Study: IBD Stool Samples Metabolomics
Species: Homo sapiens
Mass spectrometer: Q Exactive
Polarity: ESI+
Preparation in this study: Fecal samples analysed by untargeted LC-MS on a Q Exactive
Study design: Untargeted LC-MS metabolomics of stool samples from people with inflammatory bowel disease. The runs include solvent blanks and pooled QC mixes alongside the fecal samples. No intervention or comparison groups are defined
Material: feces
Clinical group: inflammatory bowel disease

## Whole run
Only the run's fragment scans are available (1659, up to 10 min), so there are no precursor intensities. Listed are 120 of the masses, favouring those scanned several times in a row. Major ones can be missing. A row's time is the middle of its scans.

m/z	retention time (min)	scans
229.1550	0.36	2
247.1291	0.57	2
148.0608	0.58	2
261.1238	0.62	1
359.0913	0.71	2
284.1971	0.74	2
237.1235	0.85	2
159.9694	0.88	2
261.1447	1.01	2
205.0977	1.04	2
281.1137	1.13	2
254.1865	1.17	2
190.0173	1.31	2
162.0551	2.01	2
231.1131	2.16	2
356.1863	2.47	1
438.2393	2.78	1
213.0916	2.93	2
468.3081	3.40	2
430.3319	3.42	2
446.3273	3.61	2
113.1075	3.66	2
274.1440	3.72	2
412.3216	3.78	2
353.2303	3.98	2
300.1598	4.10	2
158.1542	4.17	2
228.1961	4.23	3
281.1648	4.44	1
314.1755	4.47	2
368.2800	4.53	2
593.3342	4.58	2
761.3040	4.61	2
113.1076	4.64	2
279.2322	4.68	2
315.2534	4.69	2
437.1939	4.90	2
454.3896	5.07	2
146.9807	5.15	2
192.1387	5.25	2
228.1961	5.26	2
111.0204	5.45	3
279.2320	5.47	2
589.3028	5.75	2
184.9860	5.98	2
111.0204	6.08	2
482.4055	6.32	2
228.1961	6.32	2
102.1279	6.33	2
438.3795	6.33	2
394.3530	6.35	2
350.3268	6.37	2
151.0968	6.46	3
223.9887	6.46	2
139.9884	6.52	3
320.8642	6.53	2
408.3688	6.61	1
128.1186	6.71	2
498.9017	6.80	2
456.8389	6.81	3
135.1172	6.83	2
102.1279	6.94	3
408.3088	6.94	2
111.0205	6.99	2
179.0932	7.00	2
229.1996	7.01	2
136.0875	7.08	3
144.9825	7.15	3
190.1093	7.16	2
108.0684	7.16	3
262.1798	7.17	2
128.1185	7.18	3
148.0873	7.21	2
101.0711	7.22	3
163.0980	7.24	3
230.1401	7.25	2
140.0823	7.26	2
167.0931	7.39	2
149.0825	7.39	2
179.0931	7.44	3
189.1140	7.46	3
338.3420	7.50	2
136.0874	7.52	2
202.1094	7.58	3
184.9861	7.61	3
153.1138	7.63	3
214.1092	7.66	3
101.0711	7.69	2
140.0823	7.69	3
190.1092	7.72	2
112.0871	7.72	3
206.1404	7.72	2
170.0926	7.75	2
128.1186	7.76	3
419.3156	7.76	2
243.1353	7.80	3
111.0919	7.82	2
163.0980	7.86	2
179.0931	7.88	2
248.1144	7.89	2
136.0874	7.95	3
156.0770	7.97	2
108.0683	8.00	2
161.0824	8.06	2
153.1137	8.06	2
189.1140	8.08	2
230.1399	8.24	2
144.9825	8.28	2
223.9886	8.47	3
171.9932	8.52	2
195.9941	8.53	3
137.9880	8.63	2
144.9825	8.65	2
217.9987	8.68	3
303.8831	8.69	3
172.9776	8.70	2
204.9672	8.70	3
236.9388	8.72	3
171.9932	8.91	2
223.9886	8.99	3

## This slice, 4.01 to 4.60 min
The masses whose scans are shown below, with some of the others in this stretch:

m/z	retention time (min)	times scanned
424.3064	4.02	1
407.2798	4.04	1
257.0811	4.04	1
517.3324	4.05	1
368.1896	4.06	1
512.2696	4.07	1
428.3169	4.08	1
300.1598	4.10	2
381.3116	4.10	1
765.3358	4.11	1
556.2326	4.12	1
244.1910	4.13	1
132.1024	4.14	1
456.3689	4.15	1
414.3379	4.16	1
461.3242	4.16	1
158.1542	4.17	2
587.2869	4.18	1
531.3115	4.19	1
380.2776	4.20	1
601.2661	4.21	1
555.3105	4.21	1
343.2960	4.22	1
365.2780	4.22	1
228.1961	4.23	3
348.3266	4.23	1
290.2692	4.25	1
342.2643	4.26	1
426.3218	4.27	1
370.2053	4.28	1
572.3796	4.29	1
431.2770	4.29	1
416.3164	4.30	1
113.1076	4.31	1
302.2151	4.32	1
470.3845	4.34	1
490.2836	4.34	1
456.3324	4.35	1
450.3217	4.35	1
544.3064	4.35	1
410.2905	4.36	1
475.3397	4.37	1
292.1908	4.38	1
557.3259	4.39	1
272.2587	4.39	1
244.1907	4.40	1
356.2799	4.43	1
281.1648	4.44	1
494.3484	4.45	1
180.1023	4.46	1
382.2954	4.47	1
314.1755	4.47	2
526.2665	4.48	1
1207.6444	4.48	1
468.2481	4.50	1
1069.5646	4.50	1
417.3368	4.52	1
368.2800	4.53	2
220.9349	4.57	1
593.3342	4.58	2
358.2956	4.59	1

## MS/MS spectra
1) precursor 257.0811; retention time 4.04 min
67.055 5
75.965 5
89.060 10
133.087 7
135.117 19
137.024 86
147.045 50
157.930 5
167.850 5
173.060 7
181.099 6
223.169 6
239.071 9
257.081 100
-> Tentatively isoliquiritigenin, O=C(C=Cc1ccc(O)cc1)c1ccc(O)cc1O or a related isomer (C15H12O4, [M+H]+).
Annotated peaks: m/z 67.055 C5H7+ loss of C10H6O4 | m/z 137.024 C7H5O3+ loss of C8H8O | m/z 147.045 C9H7O2+ loss of C6H6O2 | m/z 173.060 C11H9O2+ loss of C4H4O2 | m/z 239.071 C15H11O3+ loss of H2O | m/z 257.081 precursor
Chance of each structure for C15H12O4 [M+H]+: isoliquiritigenin, O=C(C=Cc1ccc(O)cc1)c1ccc(O)cc1O 0.36 | O=C1C(=C2C=CC(O)=CC2)COc2cc(O)ccc21 0.09 | Liquiritigenin, O=C1CC(c2ccc(O)cc2)Oc2cc(O)ccc21 0.08 | something else 0.47

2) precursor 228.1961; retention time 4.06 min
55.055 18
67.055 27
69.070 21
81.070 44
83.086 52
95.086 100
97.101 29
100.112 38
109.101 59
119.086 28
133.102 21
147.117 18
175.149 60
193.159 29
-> Composition C13H26NO2+; not identified further. Likely class: Fatty Acyls.
Annotated peaks: m/z 55.055 C4H7+ loss of C9H19NO2 | m/z 67.055 C5H7+ loss of C8H19NO2 | m/z 69.070 C5H9+ loss of C8H17NO2 | m/z 81.070 C6H9+ loss of C7H17NO2 | m/z 83.086 C6H11+ loss of C7H15NO2 | m/z 95.086 C7H11+ loss of C6H15NO2 | m/z 97.101 C7H13+ loss of C6H13NO2 | m/z 100.112 C6H14N+ loss of C7H12O2 | m/z 109.101 C8H13+ loss of C5H13NO2 | m/z 119.086 C9H11+ | m/z 133.102 C10H13+ | m/z 147.117 C11H15+ | m/z 175.149 C13H19+ loss of 2 H2O + NH3 | m/z 193.159 C13H21O+ loss of H2O + NH3

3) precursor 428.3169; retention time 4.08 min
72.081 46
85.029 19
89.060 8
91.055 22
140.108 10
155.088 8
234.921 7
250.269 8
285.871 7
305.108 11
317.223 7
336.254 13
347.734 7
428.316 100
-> Best ion formula, uncertain: C27H42NO3+.
Annotated peaks: m/z 72.081 C4H10N+ | m/z 85.029 C4H5O2+ | m/z 91.055 C7H7+ | m/z 140.108 C8H14NO+ | m/z 336.254 C20H34NO3+ loss of C7H8 | m/z 428.316 precursor

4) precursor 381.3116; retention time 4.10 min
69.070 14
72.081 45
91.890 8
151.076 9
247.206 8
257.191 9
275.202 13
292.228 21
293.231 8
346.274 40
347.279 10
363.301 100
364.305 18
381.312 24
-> Likely formula C22H40N2O3 ([M+H]+, ion C22H41N2O3+).
Annotated peaks: m/z 69.070 C5H9+ | m/z 72.081 C4H10N+ | m/z 151.076 C9H11O2+ | m/z 247.206 C17H27O+ loss of C5H14N2O2 | m/z 292.228 C18H30NO2+ loss of C4H11NO | m/z 363.301 C22H39N2O2+ loss of H2O | m/z 381.312 precursor

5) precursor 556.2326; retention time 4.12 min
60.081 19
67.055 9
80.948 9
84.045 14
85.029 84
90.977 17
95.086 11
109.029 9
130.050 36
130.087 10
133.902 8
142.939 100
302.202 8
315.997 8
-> By mass alone: 130.087 C6H12NO2+, 130.050 C5H8NO3+, 109.029 C6H5O2+, 95.086 C7H11+, 85.029 C4H5O2+, 84.045 C4H6NO+, 67.055 C5H7+, 60.081 C3H10N+.

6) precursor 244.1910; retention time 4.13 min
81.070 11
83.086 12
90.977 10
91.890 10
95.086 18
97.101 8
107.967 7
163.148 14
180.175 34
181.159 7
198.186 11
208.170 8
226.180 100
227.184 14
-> Likely formula C13H25NO3 ([M+H]+, ion C13H26NO3+).
Annotated peaks: m/z 81.070 C6H9+ loss of C7H17NO3 | m/z 83.086 C6H11+ loss of C7H15NO3 | m/z 95.086 C7H11+ loss of C6H15NO3 | m/z 97.101 C7H13+ loss of C6H13NO3 | m/z 163.148 C12H19+ | m/z 180.175 C12H22N+ loss of CH2O2 + H2O | m/z 181.159 C12H21O+ loss of CH5NO2 | m/z 198.186 C12H24NO+ loss of CH2O2 | m/z 208.170 C13H22NO+ loss of 2 H2O | m/z 226.180 C13H24NO2+ loss of H2O

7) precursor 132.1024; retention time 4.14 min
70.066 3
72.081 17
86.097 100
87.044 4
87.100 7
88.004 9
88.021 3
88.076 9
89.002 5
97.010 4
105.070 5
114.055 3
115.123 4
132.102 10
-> Likely formula C6H13NO2 ([M+H]+, ion C6H14NO2+).
Annotated peaks: m/z 72.081 C4H10N+ loss of C2H4O2 | m/z 86.097 C5H12N+ loss of CH2O2 | m/z 88.076 C4H10NO+ loss of C2H4O | m/z 132.102 precursor
Chance of each structure for C6H13NO2 [M+H]+: Leucine, CC(C)CC(N)C(=O)O 0.34 | Isoleucine, CCC(C)C(N)C(=O)O 0.05 | something else 0.61

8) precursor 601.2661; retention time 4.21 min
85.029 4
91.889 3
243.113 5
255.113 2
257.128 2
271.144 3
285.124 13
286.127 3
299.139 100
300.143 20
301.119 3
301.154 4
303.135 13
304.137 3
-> Composition C33H37N4O7+; not identified further. Likely class: Tetrapyrroles and derivatives.
Annotated peaks: m/z 85.029 C4H5O2+ | m/z 243.113 C14H15N2O2+ | m/z 285.124 C16H17N2O3+ | m/z 299.139 C17H19N2O3+ | m/z 303.135 C16H19N2O4+

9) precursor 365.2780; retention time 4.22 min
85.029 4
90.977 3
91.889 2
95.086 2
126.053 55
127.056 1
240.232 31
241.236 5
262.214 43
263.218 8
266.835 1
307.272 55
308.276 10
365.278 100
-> Lauramidopropyl betaine, CCCCCCCCCCCC(=O)NCCC[N+](C)(C)CC(=O)[O-] or a close isomer (C19H38N2O3, [M+Na]+).
Annotated peaks: m/z 85.029 C4H5O2+ | m/z 126.053 C4H9NNaO2+ | m/z 240.232 C15H30NO+ loss of C4H8NNaO2 | m/z 262.214 C15H29NNaO+ loss of C4H9NO2 | m/z 307.272 C17H36N2NaO+ loss of C2H2O2 | m/z 365.278 precursor

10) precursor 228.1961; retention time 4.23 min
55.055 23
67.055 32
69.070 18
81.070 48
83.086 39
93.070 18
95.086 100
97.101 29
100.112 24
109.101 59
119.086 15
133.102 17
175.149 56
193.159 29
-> Composition C13H26NO2+; not identified further.
Annotated peaks: m/z 55.055 C4H7+ loss of C9H19NO2 | m/z 67.055 C5H7+ loss of C8H19NO2 | m/z 69.070 C5H9+ loss of C8H17NO2 | m/z 81.070 C6H9+ loss of C7H17NO2 | m/z 83.086 C6H11+ loss of C7H15NO2 | m/z 93.070 C7H9+ | m/z 95.086 C7H11+ loss of C6H15NO2 | m/z 97.101 C7H13+ loss of C6H13NO2 | m/z 100.112 C6H14N+ loss of C7H12O2 | m/z 109.101 C8H13+ loss of C5H13NO2 | m/z 119.086 C9H11+ | m/z 133.102 C10H13+ | m/z 175.149 C13H19+ loss of 2 H2O + NH3 | m/z 193.159 C13H21O+ loss of H2O + NH3

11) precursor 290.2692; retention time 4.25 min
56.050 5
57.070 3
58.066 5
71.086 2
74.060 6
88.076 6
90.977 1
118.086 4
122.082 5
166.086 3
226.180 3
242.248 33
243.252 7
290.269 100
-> Composition C16H36NO3+; not identified further.
Annotated peaks: m/z 56.050 C3H6N+ | m/z 57.070 C4H9+ | m/z 58.066 C3H8N+ | m/z 71.086 C5H11+ | m/z 74.060 C3H8NO+ | m/z 88.076 C4H10NO+ | m/z 118.086 C5H12NO2+ loss of C11H24O | m/z 122.082 C4H12NO3+ loss of C12H24 | m/z 242.248 C15H32NO+ loss of CH4O2 | m/z 290.269 precursor

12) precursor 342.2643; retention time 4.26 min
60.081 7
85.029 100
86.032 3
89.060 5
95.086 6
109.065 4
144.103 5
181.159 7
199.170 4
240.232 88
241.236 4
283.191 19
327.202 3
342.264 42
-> CAR 12:1, C19H35NO4, [M+H]+; acylcarnitine by its class-specific fragments. Double-bond position and branching are not determined.
Annotated peaks: m/z 60.081 C3H10N+ | m/z 85.029 C4H5O2+ | m/z 95.086 C7H11+ | m/z 144.103 C7H14NO2+ loss of C12H22O2 | m/z 181.159 C12H21O+ loss of C7H15NO3 | m/z 199.170 C12H23O2+ loss of C7H13NO2 | m/z 240.232 C15H30NO+ loss of C4H6O3 | m/z 283.191 C16H27O4+ loss of C3H9N | m/z 342.264 precursor

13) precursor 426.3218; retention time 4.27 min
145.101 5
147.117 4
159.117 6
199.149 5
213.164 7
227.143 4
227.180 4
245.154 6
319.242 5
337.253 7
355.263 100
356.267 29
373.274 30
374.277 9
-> [M+NH4]+, C24H40O5, CC12C(O)CC3C(C(O)CC4CC(O)CCC43C)C1CCC2C(C)CCC(=O)O, cholic acid [level 2].
Annotated peaks: m/z 145.101 C11H13+ | m/z 147.117 C11H15+ | m/z 159.117 C12H15+ | m/z 199.149 C15H19+ | m/z 213.164 C16H21+ | m/z 227.143 C16H19O+ | m/z 227.180 C17H23+ | m/z 337.253 C24H33O+ | m/z 355.263 C24H35O2+ | m/z 373.274 C24H37O3+ loss of 2 H2O + NH3

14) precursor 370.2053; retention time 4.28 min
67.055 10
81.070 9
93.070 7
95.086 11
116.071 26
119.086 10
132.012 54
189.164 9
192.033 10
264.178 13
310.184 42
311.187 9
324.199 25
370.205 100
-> Likely formula C19H31NO4S ([M+H]+, ion C19H32NO4S+).
Annotated peaks: m/z 67.055 C5H7+ | m/z 81.070 C6H9+ | m/z 93.070 C7H9+ | m/z 95.086 C7H11+ | m/z 116.071 C5H10NO2+ | m/z 119.086 C9H11+ | m/z 132.012 C4H6NO2S+ | m/z 189.164 C14H21+ loss of C5H11NO4S | m/z 192.033 C6H10NO4S+ loss of C13H22 | m/z 264.178 C16H26NS+ loss of C3H6O4 | m/z 310.184 C17H28NO2S+ loss of C2H4O2 | m/z 324.199 C18H30NO2S+ loss of CH2O2 | m/z 370.205 precursor

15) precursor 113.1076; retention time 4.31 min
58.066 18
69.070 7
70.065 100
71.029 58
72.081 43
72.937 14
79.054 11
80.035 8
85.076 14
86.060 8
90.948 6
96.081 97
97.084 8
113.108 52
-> Composition C6H13N2+; not identified further.
Annotated peaks: m/z 58.066 C3H8N+ loss of C3H5N | m/z 69.070 C5H9+ loss of CH4N2 | m/z 70.065 C4H8N+ loss of C2H5N | m/z 72.081 C4H10N+ loss of C2H3N | m/z 85.076 C4H9N2+ loss of C2H4 | m/z 96.081 C6H10N+ loss of NH3 | m/z 113.108 precursor

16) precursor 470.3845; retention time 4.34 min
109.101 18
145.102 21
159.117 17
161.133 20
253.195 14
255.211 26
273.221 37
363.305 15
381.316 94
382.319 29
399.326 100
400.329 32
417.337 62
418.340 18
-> Likely formula C27H48O5 ([M+NH4]+, ion C27H52NO5+). Likely class: Steroids and steroid derivatives.
Annotated peaks: m/z 109.101 C8H13+ | m/z 145.102 C11H13+ | m/z 159.117 C12H15+ | m/z 161.133 C12H17+ | m/z 253.195 C19H25+ | m/z 255.211 C19H27+ | m/z 381.316 C27H41O+ | m/z 399.326 C27H43O2+ | m/z 417.337 C27H45O3+ loss of 2 H2O + NH3
Chance of each structure for C27H48O5 [M+NH4]+: 5beta-Bufol, CC(CCCC(C)(O)CO)C1CCC2C3C(O)CC4CC(O)CCC4(C)C3CC(O)C12C 0.14 | 5b-Cholestane-3a,7a,12a,24,25-pentol, CC(CCC(O)C(C)(C)O)C1CCC2C3C(O)CC4CC(O)CCC4(C)C3CC(O)C12C 0.08 | 5b-Cholestane-3a,7a,12a,23R,25-pentol, CC(CC(O)CC(C)(C)O)C1CCC2C3C(O)CC4CC(O)CCC4(C)C3CC(O)C12C 0.05 | 5beta-cholestane-3alpha,7alpha,12alpha,24,26-pentol, CC(CO)C(O)CCC(C)C1CCC2C3C(O)CC4CC(O)CCC4(C)C3CC(O)C12C 0.04 | something else 0.69

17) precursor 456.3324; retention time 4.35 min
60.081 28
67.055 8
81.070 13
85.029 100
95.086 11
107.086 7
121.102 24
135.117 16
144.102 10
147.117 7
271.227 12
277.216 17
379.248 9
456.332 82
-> acylcarnitine; CAR 18:2;O2; C25H45NO6; [M+H]+.
Annotated peaks: m/z 60.081 C3H10N+ | m/z 67.055 C5H7+ | m/z 81.070 C6H9+ | m/z 85.029 C4H5O2+ | m/z 95.086 C7H11+ | m/z 107.086 C8H11+ | m/z 121.102 C9H13+ | m/z 135.117 C10H15+ | m/z 144.102 C7H14NO2+ | m/z 147.117 C11H15+ | m/z 271.227 C16H31O3+ loss of C9H15NO3 | m/z 277.216 C18H29O2+ loss of C7H17NO4 | m/z 379.248 C22H35O5+ | m/z 456.332 precursor

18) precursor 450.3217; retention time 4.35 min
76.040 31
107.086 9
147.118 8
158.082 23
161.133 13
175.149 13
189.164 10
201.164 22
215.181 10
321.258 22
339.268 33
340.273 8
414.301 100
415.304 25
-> [M+H]+ of Glycoursodeoxycholic acid (C26H43NO5); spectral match. CC(CCC(=O)NCC(=O)O)C1CCC2C3C(O)CC4CC(O)CCC4(C)C3CCC12C.
Annotated peaks: m/z 76.040 C2H6NO2+ | m/z 107.086 C8H11+ | m/z 147.118 C11H15+ | m/z 158.082 C7H12NO3+ (piece *C(C)CCC(=O)NCC(=O)O) | m/z 161.133 C12H17+ | m/z 175.149 C13H19+ | m/z 189.164 C14H21+ | m/z 201.164 C15H21+ | m/z 215.181 C16H23+ | m/z 321.258 C24H33+ | m/z 339.268 C24H35O+ | m/z 414.301 C26H40NO3+ loss of 2 H2O

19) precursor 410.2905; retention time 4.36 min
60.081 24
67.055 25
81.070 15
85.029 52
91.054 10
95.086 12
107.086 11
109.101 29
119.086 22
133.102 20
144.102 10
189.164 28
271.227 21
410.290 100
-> Level 3: CAR 16:3;O | C23H39NO5 | [M+H]+.
Annotated peaks: m/z 60.081 C3H10N+ | m/z 67.055 C5H7+ | m/z 81.070 C6H9+ | m/z 85.029 C4H5O2+ | m/z 91.054 C7H7+ | m/z 95.086 C7H11+ | m/z 107.086 C8H11+ | m/z 109.101 C8H13+ | m/z 119.086 C9H11+ | m/z 133.102 C10H13+ | m/z 144.102 C7H14NO2+ | m/z 189.164 C14H21+ | m/z 271.227 C16H31O3+ loss of C7H9NO2 | m/z 410.290 precursor

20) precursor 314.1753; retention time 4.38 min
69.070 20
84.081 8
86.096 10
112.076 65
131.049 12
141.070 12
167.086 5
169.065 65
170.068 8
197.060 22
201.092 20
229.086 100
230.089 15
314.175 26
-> Composition C19H24NO3+; not identified further.
Annotated peaks: m/z 69.070 C5H9+ | m/z 84.081 C5H10N+ | m/z 86.096 C5H12N+ | m/z 112.076 C6H10NO+ | m/z 131.049 C9H7O+ loss of C10H17NO2 | m/z 141.070 C11H9+ loss of C8H15NO3 | m/z 167.086 C13H11+ loss of C6H13NO3 | m/z 169.065 C12H9O+ loss of C7H15NO2 | m/z 197.060 C13H9O2+ loss of C6H15NO | m/z 201.092 C13H13O2+ loss of C6H11NO | m/z 229.086 C14H13O3+ loss of C5H11N | m/z 314.175 precursor

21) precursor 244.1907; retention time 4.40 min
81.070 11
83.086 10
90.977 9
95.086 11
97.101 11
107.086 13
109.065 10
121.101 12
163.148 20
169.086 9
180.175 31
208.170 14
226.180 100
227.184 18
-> Likely formula C13H25NO3 ([M+H]+, ion C13H26NO3+). Likely class: Fatty Acyls.
Annotated peaks: m/z 81.070 C6H9+ loss of C7H17NO3 | m/z 83.086 C6H11+ loss of C7H15NO3 | m/z 95.086 C7H11+ loss of C6H15NO3 | m/z 97.101 C7H13+ loss of C6H13NO3 | m/z 107.086 C8H11+ | m/z 109.065 C7H9O+ | m/z 121.101 C9H13+ | m/z 163.148 C12H19+ | m/z 180.175 C12H22N+ loss of CH2O2 + H2O | m/z 208.170 C13H22NO+ loss of 2 H2O | m/z 226.180 C13H24NO2+ loss of H2O
Chance of each structure for C13H25NO3 [M+H]+: 13-amino-13-oxotridecanoic acid, NC(=O)CCCCCCCCCCCC(=O)O (in silico) 0.21 | something else 0.79

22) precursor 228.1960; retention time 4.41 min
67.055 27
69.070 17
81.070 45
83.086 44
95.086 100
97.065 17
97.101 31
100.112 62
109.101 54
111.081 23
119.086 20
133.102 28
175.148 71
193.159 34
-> Composition C13H26NO2+; not identified further.
Annotated peaks: m/z 67.055 C5H7+ loss of C8H19NO2 | m/z 69.070 C5H9+ loss of C8H17NO2 | m/z 81.070 C6H9+ loss of C7H17NO2 | m/z 83.086 C6H11+ loss of C7H15NO2 | m/z 95.086 C7H11+ loss of C6H15NO2 | m/z 97.065 C6H9O+ loss of C7H17NO | m/z 97.101 C7H13+ loss of C6H13NO2 | m/z 100.112 C6H14N+ loss of C7H12O2 | m/z 109.101 C8H13+ loss of C5H13NO2 | m/z 111.081 C7H11O+ loss of C6H15NO | m/z 119.086 C9H11+ | m/z 133.102 C10H13+ | m/z 175.148 C13H19+ loss of 2 H2O + NH3 | m/z 193.159 C13H21O+ loss of H2O + NH3

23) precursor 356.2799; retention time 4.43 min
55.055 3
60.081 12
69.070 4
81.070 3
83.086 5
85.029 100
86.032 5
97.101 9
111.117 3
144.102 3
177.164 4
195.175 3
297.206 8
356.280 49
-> Lipid: CAR 13:1 (C20H37NO4, [M+H]+).
Annotated peaks: m/z 60.081 C3H10N+ | m/z 69.070 C5H9+ | m/z 83.086 C6H11+ | m/z 85.029 C4H5O2+ | m/z 97.101 C7H13+ | m/z 297.206 C17H29O4+ loss of C3H9N | m/z 356.280 precursor

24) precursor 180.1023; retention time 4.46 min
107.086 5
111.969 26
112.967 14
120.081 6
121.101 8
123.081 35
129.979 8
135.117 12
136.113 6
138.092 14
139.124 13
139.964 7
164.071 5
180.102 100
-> Composition C10H14NO2+; not identified further.
Annotated peaks: m/z 107.086 C8H11+ loss of C2H3NO2 | m/z 120.081 C8H10N+ loss of C2H4O2 | m/z 121.101 C9H13+ loss of CHNO2 | m/z 123.081 C8H11O+ loss of C2H3NO | m/z 136.113 C9H14N+ loss of CO2 | m/z 138.092 C8H12NO+ loss of C2H2O | m/z 164.071 C9H10NO2+ loss of CH4 | m/z 180.102 precursor
Chance of each structure for C10H13NO2 [M+H]+: XMC, CNC(=O)Oc1cc(C)cc(C)c1 0.07 | Xylylcarb, CNC(=O)Oc1ccc(C)c(C)c1 0.03 | N-(2,6-dimethylphenyl)-N-hydroxyacetamide, CC(=O)N(O)c1c(C)cccc1C 0.03 | something else 0.87

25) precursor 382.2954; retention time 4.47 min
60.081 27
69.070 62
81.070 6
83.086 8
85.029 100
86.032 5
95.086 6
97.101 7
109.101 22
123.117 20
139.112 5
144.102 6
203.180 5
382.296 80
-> Level 3: related to CAR 18:2, with -C3H6 (-42.0470 Da). (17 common, 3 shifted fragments) That gives C22H39NO4 ([M+H]+). Likely change: C3H6 fewer (shorter chain). Treat the relationship as a lead only.
Annotated peaks: m/z 60.081 C3H10N+ | m/z 69.070 C5H9+ | m/z 81.070 C6H9+ | m/z 83.086 C6H11+ | m/z 85.029 C4H5O2+ | m/z 95.086 C7H11+ | m/z 97.101 C7H13+ | m/z 109.101 C8H13+ | m/z 123.117 C9H15+ | m/z 144.102 C7H14NO2+ | m/z 203.180 C15H23+ loss of C7H17NO4 | m/z 382.296 precursor

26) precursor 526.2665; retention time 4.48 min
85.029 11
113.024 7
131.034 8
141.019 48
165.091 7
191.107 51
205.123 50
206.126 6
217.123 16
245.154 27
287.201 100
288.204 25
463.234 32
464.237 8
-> Likely formula C26H36O10 ([M+NH4]+, ion C26H40NO10+).
Annotated peaks: m/z 85.029 C4H5O2+ | m/z 113.024 C5H5O3+ | m/z 131.034 C5H7O4+ | m/z 141.019 C6H5O4+ | m/z 165.091 C10H13O2+ | m/z 191.107 C12H15O2+ | m/z 205.123 C13H17O2+ | m/z 217.123 C14H17O2+ | m/z 245.154 C16H21O2+ | m/z 287.201 C19H27O2+ | m/z 463.234 C25H35O8+ loss of CH5NO2

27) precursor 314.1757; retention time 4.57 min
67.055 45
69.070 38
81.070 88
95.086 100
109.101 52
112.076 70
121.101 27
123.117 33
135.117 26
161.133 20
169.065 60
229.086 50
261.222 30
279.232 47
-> Composition C19H24NO3+; not identified further.
Annotated peaks: m/z 67.055 C5H7+ | m/z 69.070 C5H9+ | m/z 81.070 C6H9+ | m/z 95.086 C7H11+ | m/z 109.101 C8H13+ | m/z 112.076 C6H10NO+ | m/z 121.101 C9H13+ loss of C10H11NO3 | m/z 123.117 C9H15+ loss of C10H9NO3 | m/z 135.117 C10H15+ loss of C9H9NO3 | m/z 161.133 C12H17+ loss of C7H7NO3 | m/z 169.065 C12H9O+ loss of C7H15NO2 | m/z 229.086 C14H13O3+ loss of C5H11N

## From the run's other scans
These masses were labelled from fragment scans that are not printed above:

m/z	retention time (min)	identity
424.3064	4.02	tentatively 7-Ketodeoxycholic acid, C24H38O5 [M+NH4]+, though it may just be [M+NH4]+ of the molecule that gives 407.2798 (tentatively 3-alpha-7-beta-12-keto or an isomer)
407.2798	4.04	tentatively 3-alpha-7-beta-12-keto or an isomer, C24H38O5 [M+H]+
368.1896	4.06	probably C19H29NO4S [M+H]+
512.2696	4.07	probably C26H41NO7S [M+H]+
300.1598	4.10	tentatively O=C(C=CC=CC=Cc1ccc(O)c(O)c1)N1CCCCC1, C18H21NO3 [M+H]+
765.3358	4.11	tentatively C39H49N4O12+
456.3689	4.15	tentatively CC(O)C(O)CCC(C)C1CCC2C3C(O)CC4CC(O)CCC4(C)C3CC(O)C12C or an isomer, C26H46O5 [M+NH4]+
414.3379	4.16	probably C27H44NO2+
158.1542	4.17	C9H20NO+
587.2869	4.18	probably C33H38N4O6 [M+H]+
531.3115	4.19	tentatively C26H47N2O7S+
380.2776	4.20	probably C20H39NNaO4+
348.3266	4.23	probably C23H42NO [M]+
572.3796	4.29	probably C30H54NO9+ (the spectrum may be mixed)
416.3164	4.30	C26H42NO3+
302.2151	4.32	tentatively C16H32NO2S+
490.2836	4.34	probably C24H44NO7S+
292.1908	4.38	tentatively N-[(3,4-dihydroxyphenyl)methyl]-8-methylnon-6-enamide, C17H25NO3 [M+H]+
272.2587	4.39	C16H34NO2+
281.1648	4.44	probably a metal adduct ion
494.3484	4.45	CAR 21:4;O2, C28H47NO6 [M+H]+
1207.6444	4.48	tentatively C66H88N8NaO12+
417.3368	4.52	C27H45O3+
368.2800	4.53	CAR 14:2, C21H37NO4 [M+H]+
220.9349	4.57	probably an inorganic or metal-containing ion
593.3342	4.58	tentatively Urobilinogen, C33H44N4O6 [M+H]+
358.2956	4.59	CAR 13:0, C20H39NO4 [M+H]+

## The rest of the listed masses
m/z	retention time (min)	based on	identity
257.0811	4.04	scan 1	tentatively isoliquiritigenin or an isomer, C15H12O4 [M+H]+
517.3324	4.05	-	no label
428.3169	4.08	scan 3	tentatively C27H42NO3+
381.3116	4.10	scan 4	probably C22H40N2O3 [M+H]+
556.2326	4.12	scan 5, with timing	probably [M+2Na-H]+ of the molecule that gives 512.2696 (C26H41NO7S)
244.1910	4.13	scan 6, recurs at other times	probably C13H25NO3 [M+H]+ (perhaps background, or a peak's tail)
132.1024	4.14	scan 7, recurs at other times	probably C6H13NO2 [M+H]+ (perhaps background, or a peak's tail)
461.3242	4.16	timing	probably [M+Na]+ of the molecule that gives 456.3689 (C26H46O5)
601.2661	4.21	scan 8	C33H37N4O7+
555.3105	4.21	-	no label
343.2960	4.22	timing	probably [M+H]+ of the molecule that gives 365.2780 (Lauramidopropyl betaine or an isomer), usually a lab contaminant
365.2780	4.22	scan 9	Lauramidopropyl betaine or an isomer, C19H38N2O3 [M+Na]+, usually a lab contaminant
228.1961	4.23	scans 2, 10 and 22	C13H26NO2+
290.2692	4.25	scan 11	C16H36NO3+
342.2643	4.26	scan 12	CAR 12:1, C19H35NO4 [M+H]+
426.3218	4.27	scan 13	putatively cholic acid, C24H40O5 [M+NH4]+
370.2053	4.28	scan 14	probably C19H31NO4S [M+H]+
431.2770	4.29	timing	probably [M+Na]+ of the molecule that gives 426.3218 (putatively cholic acid)
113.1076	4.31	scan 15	C6H13N2+
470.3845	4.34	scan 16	probably C27H48O5 [M+NH4]+
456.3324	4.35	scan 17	CAR 18:2;O2, C25H45NO6 [M+H]+
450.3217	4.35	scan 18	putatively Glycoursodeoxycholic acid, C26H43NO5 [M+H]+
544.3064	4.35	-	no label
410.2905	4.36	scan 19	CAR 16:3;O, C23H39NO5 [M+H]+
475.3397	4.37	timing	probably [M+Na]+ of the molecule that gives 470.3845 (C27H48O5)
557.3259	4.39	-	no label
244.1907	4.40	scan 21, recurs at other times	probably C13H25NO3 [M+H]+ (perhaps background, or a peak's tail)
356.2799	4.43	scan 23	CAR 13:1, C20H37NO4 [M+H]+
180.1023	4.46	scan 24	C10H14NO2+
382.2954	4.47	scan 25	probably C22H39NO4 [M+H]+
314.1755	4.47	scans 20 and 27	C19H24NO3+
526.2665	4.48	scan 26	probably C26H36O10 [M+NH4]+
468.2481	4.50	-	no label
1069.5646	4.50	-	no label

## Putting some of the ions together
- At 4.07 min, 2 masses probably come from one molecule, C26H41NO7S: 512.2696 [M+H]+ and 556.2326 [M+2Na-H]+.
- At 4.15 min, 2 masses probably come from one molecule, tentatively CC(O)C(O)CCC(C)C1CCC2C3C(O)CC4CC(O)CCC4(C)C3CC(O)C12C or an isomer (C26H46O5): 456.3689 [M+NH4]+ and 461.3242 [M+Na]+.
- At 4.22 min, 2 masses probably come from one molecule, Lauramidopropyl betaine or an isomer (C19H38N2O3), usually a lab contaminant: 365.2780 [M+Na]+ and 343.2960 [M+H]+.
- At 4.27 min, 2 masses probably come from one molecule, putatively cholic acid (C24H40O5): 426.3218 [M+NH4]+ and 431.2770 [M+Na]+.
- At 4.34 min, 2 masses probably come from one molecule, C27H48O5: 470.3845 [M+NH4]+ and 475.3397 [M+Na]+.